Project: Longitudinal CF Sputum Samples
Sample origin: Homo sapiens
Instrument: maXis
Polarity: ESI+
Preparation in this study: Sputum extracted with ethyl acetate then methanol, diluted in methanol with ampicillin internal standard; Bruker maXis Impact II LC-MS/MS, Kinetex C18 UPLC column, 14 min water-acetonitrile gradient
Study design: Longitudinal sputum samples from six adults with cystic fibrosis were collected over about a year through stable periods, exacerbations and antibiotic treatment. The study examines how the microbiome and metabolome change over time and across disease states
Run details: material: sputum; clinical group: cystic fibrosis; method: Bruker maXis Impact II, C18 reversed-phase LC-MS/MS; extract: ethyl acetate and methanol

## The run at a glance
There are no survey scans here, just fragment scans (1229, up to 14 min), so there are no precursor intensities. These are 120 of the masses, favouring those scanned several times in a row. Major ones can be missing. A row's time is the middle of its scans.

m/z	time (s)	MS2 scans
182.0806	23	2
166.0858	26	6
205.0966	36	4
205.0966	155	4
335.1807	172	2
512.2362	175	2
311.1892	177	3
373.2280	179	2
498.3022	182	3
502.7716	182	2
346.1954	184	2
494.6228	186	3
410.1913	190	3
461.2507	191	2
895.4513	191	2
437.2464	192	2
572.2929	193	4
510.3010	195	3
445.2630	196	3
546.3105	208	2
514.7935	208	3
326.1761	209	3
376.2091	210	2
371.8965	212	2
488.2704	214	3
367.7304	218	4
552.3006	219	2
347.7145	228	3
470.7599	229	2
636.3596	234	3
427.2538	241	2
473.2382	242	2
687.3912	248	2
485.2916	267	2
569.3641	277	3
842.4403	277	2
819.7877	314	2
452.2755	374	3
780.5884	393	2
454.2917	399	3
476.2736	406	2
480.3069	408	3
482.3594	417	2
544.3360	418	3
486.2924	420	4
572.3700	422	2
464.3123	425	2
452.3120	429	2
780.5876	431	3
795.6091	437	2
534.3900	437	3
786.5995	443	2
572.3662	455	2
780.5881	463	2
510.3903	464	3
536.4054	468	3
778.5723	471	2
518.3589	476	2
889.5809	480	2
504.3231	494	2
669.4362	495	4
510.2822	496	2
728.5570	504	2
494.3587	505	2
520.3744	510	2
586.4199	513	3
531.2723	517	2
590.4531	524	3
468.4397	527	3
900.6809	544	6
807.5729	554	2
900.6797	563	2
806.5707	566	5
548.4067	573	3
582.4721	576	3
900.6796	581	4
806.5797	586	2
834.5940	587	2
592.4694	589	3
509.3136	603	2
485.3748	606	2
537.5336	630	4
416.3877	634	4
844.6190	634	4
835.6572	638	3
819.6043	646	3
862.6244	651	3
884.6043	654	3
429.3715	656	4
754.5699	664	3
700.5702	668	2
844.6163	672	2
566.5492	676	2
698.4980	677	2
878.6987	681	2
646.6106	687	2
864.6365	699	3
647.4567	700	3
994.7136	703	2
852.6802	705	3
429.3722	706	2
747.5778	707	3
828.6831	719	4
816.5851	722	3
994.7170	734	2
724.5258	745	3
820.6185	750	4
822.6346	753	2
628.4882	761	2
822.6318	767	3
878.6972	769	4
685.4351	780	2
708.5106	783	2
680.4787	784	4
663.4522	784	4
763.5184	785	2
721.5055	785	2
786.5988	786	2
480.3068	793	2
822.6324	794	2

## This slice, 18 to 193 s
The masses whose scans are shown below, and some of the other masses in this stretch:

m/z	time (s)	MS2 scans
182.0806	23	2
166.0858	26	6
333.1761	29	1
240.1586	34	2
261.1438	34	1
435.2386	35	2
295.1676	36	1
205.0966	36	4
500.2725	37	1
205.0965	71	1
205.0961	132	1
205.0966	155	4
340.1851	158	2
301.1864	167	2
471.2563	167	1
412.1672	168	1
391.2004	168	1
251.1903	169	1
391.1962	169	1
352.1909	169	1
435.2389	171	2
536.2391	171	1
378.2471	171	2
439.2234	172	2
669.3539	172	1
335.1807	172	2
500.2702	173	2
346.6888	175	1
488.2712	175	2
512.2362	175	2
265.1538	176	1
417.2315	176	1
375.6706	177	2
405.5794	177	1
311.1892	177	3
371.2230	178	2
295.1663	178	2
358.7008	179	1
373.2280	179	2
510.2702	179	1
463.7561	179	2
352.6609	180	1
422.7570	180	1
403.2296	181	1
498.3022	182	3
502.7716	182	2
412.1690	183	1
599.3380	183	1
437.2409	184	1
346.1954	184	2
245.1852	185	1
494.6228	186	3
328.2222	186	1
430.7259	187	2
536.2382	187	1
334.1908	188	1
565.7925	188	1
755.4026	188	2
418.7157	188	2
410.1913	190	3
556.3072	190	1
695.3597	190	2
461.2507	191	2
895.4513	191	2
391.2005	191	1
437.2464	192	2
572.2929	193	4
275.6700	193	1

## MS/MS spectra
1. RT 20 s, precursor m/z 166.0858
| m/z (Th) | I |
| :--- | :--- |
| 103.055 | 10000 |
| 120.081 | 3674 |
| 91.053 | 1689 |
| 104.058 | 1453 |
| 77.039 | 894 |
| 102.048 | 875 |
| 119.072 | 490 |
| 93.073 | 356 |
Tentatively Phenylalanine, NC(Cc1ccccc1)C(=O)O (C9H11NO2, [M+H]+).
Annotated peaks: 120.081 C8H10N+ loss of CH2O2 | 103.055 C8H7+ loss of CH5NO2 | 77.039 C6H5+ loss of C3H7NO2
Ranked candidates for C9H11NO2 [M+H]+: Phenylalanine, NC(Cc1ccccc1)C(=O)O, p=0.68 | none of these, p=0.32

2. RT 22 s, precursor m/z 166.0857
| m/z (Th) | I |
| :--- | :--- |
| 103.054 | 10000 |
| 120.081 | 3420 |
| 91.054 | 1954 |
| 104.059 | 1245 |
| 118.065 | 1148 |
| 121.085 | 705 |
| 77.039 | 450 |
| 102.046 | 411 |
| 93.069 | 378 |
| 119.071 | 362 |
Tentatively Phenylalanine, NC(Cc1ccccc1)C(=O)O (C9H11NO2, [M+H]+).
Annotated peaks: 120.081 C8H10N+ loss of CH2O2 | 118.065 C8H8N+ loss of CH4O2 | 103.054 C8H7+ loss of CH5NO2 | 91.054 C7H7+ loss of C2H5NO2
Ranked candidates for C9H11NO2 [M+H]+: Phenylalanine, NC(Cc1ccccc1)C(=O)O, p=0.68 | none of these, p=0.32

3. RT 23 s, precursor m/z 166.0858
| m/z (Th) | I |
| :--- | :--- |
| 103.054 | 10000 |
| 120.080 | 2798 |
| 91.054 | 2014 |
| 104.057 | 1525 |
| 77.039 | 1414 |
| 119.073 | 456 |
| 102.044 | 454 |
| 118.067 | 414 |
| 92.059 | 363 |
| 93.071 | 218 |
Tentatively Phenylalanine, NC(Cc1ccccc1)C(=O)O (C9H11NO2, [M+H]+).
Annotated peaks: 120.080 C8H10N+ loss of CH2O2 | 103.054 C8H7+ loss of CH5NO2 | 91.054 C7H7+ loss of C2H5NO2 | 77.039 C6H5+ loss of C3H7NO2
Ranked candidates for C9H11NO2 [M+H]+: Phenylalanine, NC(Cc1ccccc1)C(=O)O, p=0.68 | none of these, p=0.32

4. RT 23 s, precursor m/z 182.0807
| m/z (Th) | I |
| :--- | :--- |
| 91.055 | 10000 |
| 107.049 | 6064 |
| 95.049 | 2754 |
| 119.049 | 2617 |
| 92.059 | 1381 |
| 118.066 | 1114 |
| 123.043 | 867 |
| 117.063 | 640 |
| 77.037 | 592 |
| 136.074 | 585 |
The ion is C9H12NO3+. Likely class: Carboxylic acids and derivatives.
Annotated peaks: 123.043 C7H7O2+ loss of C2H5NO | 119.049 C8H7O+ loss of CH5NO2 | 107.049 C7H7O+ loss of C2H5NO2 | 95.049 C6H7O+ loss of C3H5NO2 | 91.055 C7H7+ loss of C2H5NO3

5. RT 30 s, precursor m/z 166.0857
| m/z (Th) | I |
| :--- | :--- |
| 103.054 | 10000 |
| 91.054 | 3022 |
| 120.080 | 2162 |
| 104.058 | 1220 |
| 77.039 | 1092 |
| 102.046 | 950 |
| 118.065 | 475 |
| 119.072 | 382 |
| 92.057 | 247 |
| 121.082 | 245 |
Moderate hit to Phenylalanine, NC(Cc1ccccc1)C(=O)O; C9H11NO2 as [M+H]+. The formula is firmer than the structure. Class: Organic acids and derivatives / Carboxylic acids and derivatives.
Annotated peaks: 120.080 C8H10N+ loss of CH2O2 | 118.065 C8H8N+ loss of CH4O2 | 103.054 C8H7+ loss of CH5NO2 | 91.054 C7H7+ loss of C2H5NO2 | 77.039 C6H5+ loss of C3H7NO2

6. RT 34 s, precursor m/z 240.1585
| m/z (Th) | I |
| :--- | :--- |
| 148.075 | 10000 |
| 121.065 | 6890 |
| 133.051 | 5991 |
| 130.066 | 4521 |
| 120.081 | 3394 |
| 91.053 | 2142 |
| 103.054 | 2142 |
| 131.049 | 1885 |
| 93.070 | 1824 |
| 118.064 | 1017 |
C13H21NO3, seen as [M+H]+. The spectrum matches Salbutamol, OCc1cc(C(O)CNC(C)(C)C)ccc1O (MSI level 2). Belongs to Benzenoids / Benzene and substituted derivatives.
Annotated peaks: 131.049 C9H7O+ | 130.066 C9H8N+ | 121.065 C8H9O+ | 120.081 C8H10N+ | 103.054 C8H7+ | 93.070 C7H9+ | 91.053 C7H7+ benzyl/tropylium

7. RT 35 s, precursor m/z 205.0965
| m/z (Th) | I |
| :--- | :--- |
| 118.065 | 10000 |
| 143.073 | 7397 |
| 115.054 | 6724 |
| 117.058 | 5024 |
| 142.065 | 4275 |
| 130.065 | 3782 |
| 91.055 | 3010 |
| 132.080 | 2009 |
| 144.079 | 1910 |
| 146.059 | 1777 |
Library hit: Tryptophan; C11H12N2O2; [M+H]+; NC(Cc1c[nH]c2ccccc12)C(=O)O. Belongs to Organoheterocyclic compounds / Indoles and derivatives.
Annotated peaks: 146.059 C9H8NO+ loss of C2H5NO | 143.073 C10H9N+• | 142.065 C10H8N+ loss of CH5NO2 | 132.080 C9H10N+ (piece *Cc1c[nH]c2ccccc12) | 130.065 C9H8N+ indolylmethyl (quinolinium) | 118.065 C8H8N+ (piece *c1c[nH]c2ccccc12) | 117.058 C8H7N+• | 115.054 C9H7+ loss of C2H6N2O2 | 91.055 C7H7+

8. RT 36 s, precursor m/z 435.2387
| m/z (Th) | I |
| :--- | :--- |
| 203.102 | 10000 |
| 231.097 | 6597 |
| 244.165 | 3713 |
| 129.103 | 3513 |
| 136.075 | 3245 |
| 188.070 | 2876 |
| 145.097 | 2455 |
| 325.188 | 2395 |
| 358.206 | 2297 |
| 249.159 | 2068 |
Small ions: 145.097 C6H13N2O2+, 136.075 C8H10NO+.

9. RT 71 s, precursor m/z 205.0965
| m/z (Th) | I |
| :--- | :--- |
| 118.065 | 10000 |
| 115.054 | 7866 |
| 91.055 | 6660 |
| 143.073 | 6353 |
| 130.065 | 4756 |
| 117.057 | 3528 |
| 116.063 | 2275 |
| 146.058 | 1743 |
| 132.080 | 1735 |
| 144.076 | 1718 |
Ion C11H13N2O2+, likely [M+H]+ of C11H12N2O2; structure open.
Annotated peaks: 143.073 C10H9N+• | 132.080 C9H10N+ loss of C2H3NO2 | 130.065 C9H8N+ loss of C2H5NO2 | 118.065 C8H8N+ loss of C3H5NO2 | 117.057 C8H7N+• | 115.054 C9H7+ loss of C2H6N2O2 | 91.055 C7H7+

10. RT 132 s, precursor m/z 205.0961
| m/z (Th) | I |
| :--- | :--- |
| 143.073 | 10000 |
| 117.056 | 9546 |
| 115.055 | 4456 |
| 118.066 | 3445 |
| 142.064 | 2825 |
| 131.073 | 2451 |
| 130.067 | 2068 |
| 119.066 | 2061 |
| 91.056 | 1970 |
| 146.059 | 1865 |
Ion C11H13N2O2+, likely [M+H]+ of C11H12N2O2; structure open. Likely class: Indoles and derivatives. This scan alone may not settle the call.
Annotated peaks: 146.059 C9H8NO+ loss of C2H5NO | 143.073 C10H9N+• | 142.064 C10H8N+ loss of CH5NO2 | 131.073 C9H9N+• | 117.056 C8H7N+• | 115.055 C9H7+ loss of C2H6N2O2
Ranked candidates for C11H12N2O2 [M+H]+: Tryptophan, NC(Cc1c[nH]c2ccccc12)C(=O)O, p=0.13 | none of these, p=0.87

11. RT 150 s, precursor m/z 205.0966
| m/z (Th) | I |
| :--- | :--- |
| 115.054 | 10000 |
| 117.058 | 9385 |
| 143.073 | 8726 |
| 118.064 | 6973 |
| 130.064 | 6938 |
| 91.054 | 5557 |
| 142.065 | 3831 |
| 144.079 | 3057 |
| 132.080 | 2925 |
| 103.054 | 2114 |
Ion C11H13N2O2+, likely [M+H]+ of C11H12N2O2; structure open. Likely class: Indoles and derivatives. This scan alone may not settle the call.
Annotated peaks: 143.073 C10H9N+• | 142.065 C10H8N+ loss of CH5NO2 | 132.080 C9H10N+ loss of C2H3NO2 | 118.064 C8H8N+ loss of C3H5NO2 | 115.054 C9H7+ loss of C2H6N2O2 | 103.054 C8H7+ | 91.054 C7H7+
Ranked candidates for C11H12N2O2 [M+H]+: Tryptophan, NC(Cc1c[nH]c2ccccc12)C(=O)O, p=0.13 | none of these, p=0.87

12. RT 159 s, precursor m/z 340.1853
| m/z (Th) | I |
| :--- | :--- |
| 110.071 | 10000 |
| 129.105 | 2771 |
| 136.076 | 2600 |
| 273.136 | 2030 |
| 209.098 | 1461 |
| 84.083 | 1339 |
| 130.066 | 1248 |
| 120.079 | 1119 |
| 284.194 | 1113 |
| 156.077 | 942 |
Small ions: 156.077 C6H10N3O2+, 136.076 C8H10NO+, 110.071 C5H8N3+.

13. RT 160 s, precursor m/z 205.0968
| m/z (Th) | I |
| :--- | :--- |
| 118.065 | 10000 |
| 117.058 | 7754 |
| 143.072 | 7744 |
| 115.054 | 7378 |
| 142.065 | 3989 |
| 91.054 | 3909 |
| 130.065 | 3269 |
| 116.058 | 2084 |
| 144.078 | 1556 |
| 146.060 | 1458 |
Level 2: Tryptophan | C11H12N2O2 | [M+H]+ | NC(Cc1c[nH]c2ccccc12)C(=O)O Stereochemistry is not determined. (Organoheterocyclic compounds > Indoles and derivatives).
Annotated peaks: 146.060 C9H8NO+ loss of C2H5NO | 143.072 C10H9N+• | 142.065 C10H8N+ loss of CH5NO2 | 130.065 C9H8N+ indolylmethyl (quinolinium) | 118.065 C8H8N+ (piece *c1c[nH]c2ccccc12) | 117.058 C8H7N+• | 115.054 C9H7+ loss of C2H6N2O2 | 91.054 C7H7+

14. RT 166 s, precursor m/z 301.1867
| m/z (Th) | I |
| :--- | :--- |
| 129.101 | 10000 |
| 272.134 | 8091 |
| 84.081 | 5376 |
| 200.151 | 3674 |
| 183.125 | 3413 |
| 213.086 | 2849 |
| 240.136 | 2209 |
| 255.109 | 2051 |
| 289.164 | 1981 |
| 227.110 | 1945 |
Small ions: 84.081 C5H10N+.

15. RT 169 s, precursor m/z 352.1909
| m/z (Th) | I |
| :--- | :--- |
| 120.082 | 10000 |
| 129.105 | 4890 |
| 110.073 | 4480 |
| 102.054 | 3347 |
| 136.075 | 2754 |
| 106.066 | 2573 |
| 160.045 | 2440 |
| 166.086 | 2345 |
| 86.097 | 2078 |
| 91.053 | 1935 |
Small ions: 136.075 C8H10NO+.

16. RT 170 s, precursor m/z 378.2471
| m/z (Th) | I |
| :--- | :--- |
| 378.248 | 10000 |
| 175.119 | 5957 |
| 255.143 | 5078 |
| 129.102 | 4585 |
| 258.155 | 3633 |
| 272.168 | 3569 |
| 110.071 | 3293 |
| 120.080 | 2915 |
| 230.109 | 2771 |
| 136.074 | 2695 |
Small ions: 129.102 C6H13N2O+, 120.080 C8H10N+, 110.071 C5H8N3+.

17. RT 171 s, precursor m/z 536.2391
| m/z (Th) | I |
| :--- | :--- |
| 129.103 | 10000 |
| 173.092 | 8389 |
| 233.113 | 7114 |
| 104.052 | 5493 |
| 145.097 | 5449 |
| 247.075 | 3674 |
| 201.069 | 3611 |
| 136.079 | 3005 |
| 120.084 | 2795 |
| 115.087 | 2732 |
Small ions: 173.092 C7H13N2O3+, 145.097 C6H13N2O2+, 115.087 C5H11N2O+.

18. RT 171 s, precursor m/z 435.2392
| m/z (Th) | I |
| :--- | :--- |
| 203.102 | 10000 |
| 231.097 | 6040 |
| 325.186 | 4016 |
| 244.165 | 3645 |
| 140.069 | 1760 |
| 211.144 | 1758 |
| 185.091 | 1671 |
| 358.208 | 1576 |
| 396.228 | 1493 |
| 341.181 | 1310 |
Reads as magnesium adduct ion (MgC15H38N3O8Na+).

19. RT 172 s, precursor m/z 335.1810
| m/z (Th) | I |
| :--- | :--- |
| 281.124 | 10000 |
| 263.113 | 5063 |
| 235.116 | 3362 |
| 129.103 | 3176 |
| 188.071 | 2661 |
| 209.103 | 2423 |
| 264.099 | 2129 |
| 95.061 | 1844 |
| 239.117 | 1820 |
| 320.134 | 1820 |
No confident match or formula.

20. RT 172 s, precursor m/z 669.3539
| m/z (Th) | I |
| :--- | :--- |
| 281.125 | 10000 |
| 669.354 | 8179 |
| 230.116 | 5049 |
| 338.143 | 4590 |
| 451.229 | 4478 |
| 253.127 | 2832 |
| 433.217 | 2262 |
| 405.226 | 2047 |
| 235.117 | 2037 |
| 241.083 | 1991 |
Unassigned.

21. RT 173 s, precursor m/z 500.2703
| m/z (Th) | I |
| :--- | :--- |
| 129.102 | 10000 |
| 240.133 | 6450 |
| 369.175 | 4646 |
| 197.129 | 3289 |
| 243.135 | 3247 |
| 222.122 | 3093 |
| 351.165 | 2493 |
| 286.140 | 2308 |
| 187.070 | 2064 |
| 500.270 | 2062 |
Best ion formula, uncertain: C22H38N5O8+.
Annotated peaks: 500.270 C22H38N5O8+ (precursor) | 369.175 C16H25N4O6+ | 351.165 C16H23N4O5+ | 286.140 C14H22O6+• | 240.133 C11H18N3O3+ | 222.122 C11H16N3O2+ | 197.129 C10H17N2O2+ | 187.070 C5H9N5O3+• | 129.102 C6H13N2O+

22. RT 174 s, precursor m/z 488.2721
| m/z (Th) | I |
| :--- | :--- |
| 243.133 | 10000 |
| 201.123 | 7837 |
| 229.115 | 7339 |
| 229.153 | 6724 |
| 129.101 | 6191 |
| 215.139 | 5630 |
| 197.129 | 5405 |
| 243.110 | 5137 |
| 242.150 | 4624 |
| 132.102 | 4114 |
Small ions: 132.102 C6H14NO2+.

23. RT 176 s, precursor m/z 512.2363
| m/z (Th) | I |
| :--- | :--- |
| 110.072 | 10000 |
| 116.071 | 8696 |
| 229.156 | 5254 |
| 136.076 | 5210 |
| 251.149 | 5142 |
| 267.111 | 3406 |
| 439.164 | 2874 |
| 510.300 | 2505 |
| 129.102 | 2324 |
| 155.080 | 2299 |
Small ions: 129.102 C6H13N2O+, 116.071 C5H10NO2+.

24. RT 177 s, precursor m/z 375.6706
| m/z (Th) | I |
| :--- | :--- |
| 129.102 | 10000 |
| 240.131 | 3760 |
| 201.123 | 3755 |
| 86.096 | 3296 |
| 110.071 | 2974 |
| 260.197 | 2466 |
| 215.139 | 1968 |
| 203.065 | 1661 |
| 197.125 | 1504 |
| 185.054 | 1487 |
Small ions: 110.071 C5H8N3+, 86.096 C5H12N+.

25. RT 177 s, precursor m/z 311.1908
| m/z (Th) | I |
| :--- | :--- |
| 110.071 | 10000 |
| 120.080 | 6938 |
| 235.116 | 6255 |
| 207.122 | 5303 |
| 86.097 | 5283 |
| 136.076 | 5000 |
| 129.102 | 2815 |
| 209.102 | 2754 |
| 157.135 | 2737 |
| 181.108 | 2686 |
Small ions: 136.076 C8H10NO+, 129.102 C6H13N2O+, 120.080 C8H10N+, 110.071 C5H8N3+.

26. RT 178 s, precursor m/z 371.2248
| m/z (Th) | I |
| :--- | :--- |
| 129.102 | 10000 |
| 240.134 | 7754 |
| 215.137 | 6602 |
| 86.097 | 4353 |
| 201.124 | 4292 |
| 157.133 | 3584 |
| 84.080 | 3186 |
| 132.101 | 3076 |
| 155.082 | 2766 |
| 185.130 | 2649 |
Small ions: 157.133 C8H17N2O+, 155.082 C7H11N2O2+, 132.101 C6H14NO2+, 86.097 C5H12N+, 84.080 C5H10N+.

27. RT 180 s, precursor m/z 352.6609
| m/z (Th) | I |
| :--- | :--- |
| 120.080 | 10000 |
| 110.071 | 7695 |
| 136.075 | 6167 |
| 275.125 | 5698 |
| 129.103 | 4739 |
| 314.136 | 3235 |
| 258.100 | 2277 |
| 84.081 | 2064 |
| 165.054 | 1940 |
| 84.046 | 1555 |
Small ions: 136.075 C8H10NO+, 110.071 C5H8N3+, 84.081 C5H10N+.

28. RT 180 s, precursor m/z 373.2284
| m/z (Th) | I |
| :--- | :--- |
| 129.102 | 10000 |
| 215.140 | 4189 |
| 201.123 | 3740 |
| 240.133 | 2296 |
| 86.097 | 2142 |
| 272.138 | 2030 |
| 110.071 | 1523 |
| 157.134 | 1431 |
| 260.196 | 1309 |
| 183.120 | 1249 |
Small ions: 110.071 C5H8N3+, 86.097 C5H12N+.

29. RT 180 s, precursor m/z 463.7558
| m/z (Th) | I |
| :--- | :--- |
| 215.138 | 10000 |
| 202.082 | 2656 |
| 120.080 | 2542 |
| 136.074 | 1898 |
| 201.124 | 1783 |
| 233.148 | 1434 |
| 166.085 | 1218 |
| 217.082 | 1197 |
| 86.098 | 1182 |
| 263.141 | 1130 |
No confident match or formula.

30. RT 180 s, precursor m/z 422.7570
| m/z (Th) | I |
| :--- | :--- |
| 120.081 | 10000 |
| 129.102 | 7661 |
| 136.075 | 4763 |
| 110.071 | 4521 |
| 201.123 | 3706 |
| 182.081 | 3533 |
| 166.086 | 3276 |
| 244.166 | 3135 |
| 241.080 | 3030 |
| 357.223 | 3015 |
Small ions: 136.075 C8H10NO+, 129.102 C6H13N2O+, 120.081 C8H10N+, 110.071 C5H8N3+.

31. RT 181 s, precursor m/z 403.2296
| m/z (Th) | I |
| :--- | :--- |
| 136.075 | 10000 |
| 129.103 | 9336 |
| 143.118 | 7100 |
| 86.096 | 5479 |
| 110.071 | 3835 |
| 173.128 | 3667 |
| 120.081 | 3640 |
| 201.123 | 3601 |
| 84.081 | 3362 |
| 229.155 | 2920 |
Small ions: 173.128 C8H17N2O2+, 143.118 C7H15N2O+, 110.071 C5H8N3+.

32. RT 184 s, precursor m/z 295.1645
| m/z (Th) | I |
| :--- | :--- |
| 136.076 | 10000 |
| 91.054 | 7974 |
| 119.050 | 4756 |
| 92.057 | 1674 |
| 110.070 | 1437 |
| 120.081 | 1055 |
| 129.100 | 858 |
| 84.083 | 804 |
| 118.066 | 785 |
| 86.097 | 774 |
[M+H]+ of C15H22N2O4; a weak lead is H-Tyr-Ile-OH, CCC(C)C(NC(=O)C(N)Cc1ccc(O)cc1)C(=O)O or something close to it. Likely class: Carboxylic acids and derivatives. This scan alone may not settle the call.
Annotated peaks: 136.076 C8H10NO+ | 120.081 C8H10N+ | 91.054 C7H7+ | 86.097 C5H12N+

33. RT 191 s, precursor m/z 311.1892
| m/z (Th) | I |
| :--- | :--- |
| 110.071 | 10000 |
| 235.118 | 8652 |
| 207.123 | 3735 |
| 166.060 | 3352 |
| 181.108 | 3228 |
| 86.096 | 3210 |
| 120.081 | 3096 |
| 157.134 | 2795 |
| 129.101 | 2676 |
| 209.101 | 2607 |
Small ions: 129.101 C6H13N2O+, 110.071 C5H8N3+, 86.096 C5H12N+.

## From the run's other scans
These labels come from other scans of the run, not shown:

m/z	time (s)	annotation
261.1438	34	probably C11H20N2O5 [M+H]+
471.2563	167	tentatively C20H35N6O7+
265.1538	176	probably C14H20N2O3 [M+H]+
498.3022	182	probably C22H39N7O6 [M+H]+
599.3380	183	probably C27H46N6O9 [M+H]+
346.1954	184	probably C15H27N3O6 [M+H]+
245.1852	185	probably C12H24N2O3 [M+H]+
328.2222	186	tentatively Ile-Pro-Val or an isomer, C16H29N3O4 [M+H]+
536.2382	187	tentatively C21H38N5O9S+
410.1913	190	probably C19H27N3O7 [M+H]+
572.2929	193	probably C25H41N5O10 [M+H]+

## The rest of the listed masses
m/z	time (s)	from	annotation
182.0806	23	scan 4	C9H12NO3+
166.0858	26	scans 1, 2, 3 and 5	tentatively Phenylalanine, C9H11NO2 [M+H]+
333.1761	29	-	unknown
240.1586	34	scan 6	putatively Salbutamol, C13H21NO3 [M+H]+
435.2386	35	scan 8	unknown
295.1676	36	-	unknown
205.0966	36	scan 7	putatively Tryptophan, C11H12N2O2 [M+H]+
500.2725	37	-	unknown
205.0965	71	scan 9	probably C11H12N2O2 [M+H]+
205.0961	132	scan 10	probably C11H12N2O2 [M+H]+
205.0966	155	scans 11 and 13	putatively Tryptophan, C11H12N2O2 [M+H]+
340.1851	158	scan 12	unknown
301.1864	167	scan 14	unknown
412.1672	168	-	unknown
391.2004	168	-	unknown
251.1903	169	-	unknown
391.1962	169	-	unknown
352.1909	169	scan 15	unknown
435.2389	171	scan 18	probably a magnesium adduct ion
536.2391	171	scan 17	unknown
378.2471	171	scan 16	unknown
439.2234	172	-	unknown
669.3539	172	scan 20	unknown
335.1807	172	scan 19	unknown
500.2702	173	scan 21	tentatively C22H38N5O8+
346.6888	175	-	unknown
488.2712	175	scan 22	unknown
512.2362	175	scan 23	unknown
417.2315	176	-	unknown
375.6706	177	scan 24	unknown
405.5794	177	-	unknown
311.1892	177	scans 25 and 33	unknown
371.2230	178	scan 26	unknown
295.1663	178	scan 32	tentatively H-Tyr-Ile-OH or an isomer, C15H22N2O4 [M+H]+
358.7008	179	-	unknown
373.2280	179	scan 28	unknown
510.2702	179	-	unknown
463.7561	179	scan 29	unknown
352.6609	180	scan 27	unknown
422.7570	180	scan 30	unknown
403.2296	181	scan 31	unknown
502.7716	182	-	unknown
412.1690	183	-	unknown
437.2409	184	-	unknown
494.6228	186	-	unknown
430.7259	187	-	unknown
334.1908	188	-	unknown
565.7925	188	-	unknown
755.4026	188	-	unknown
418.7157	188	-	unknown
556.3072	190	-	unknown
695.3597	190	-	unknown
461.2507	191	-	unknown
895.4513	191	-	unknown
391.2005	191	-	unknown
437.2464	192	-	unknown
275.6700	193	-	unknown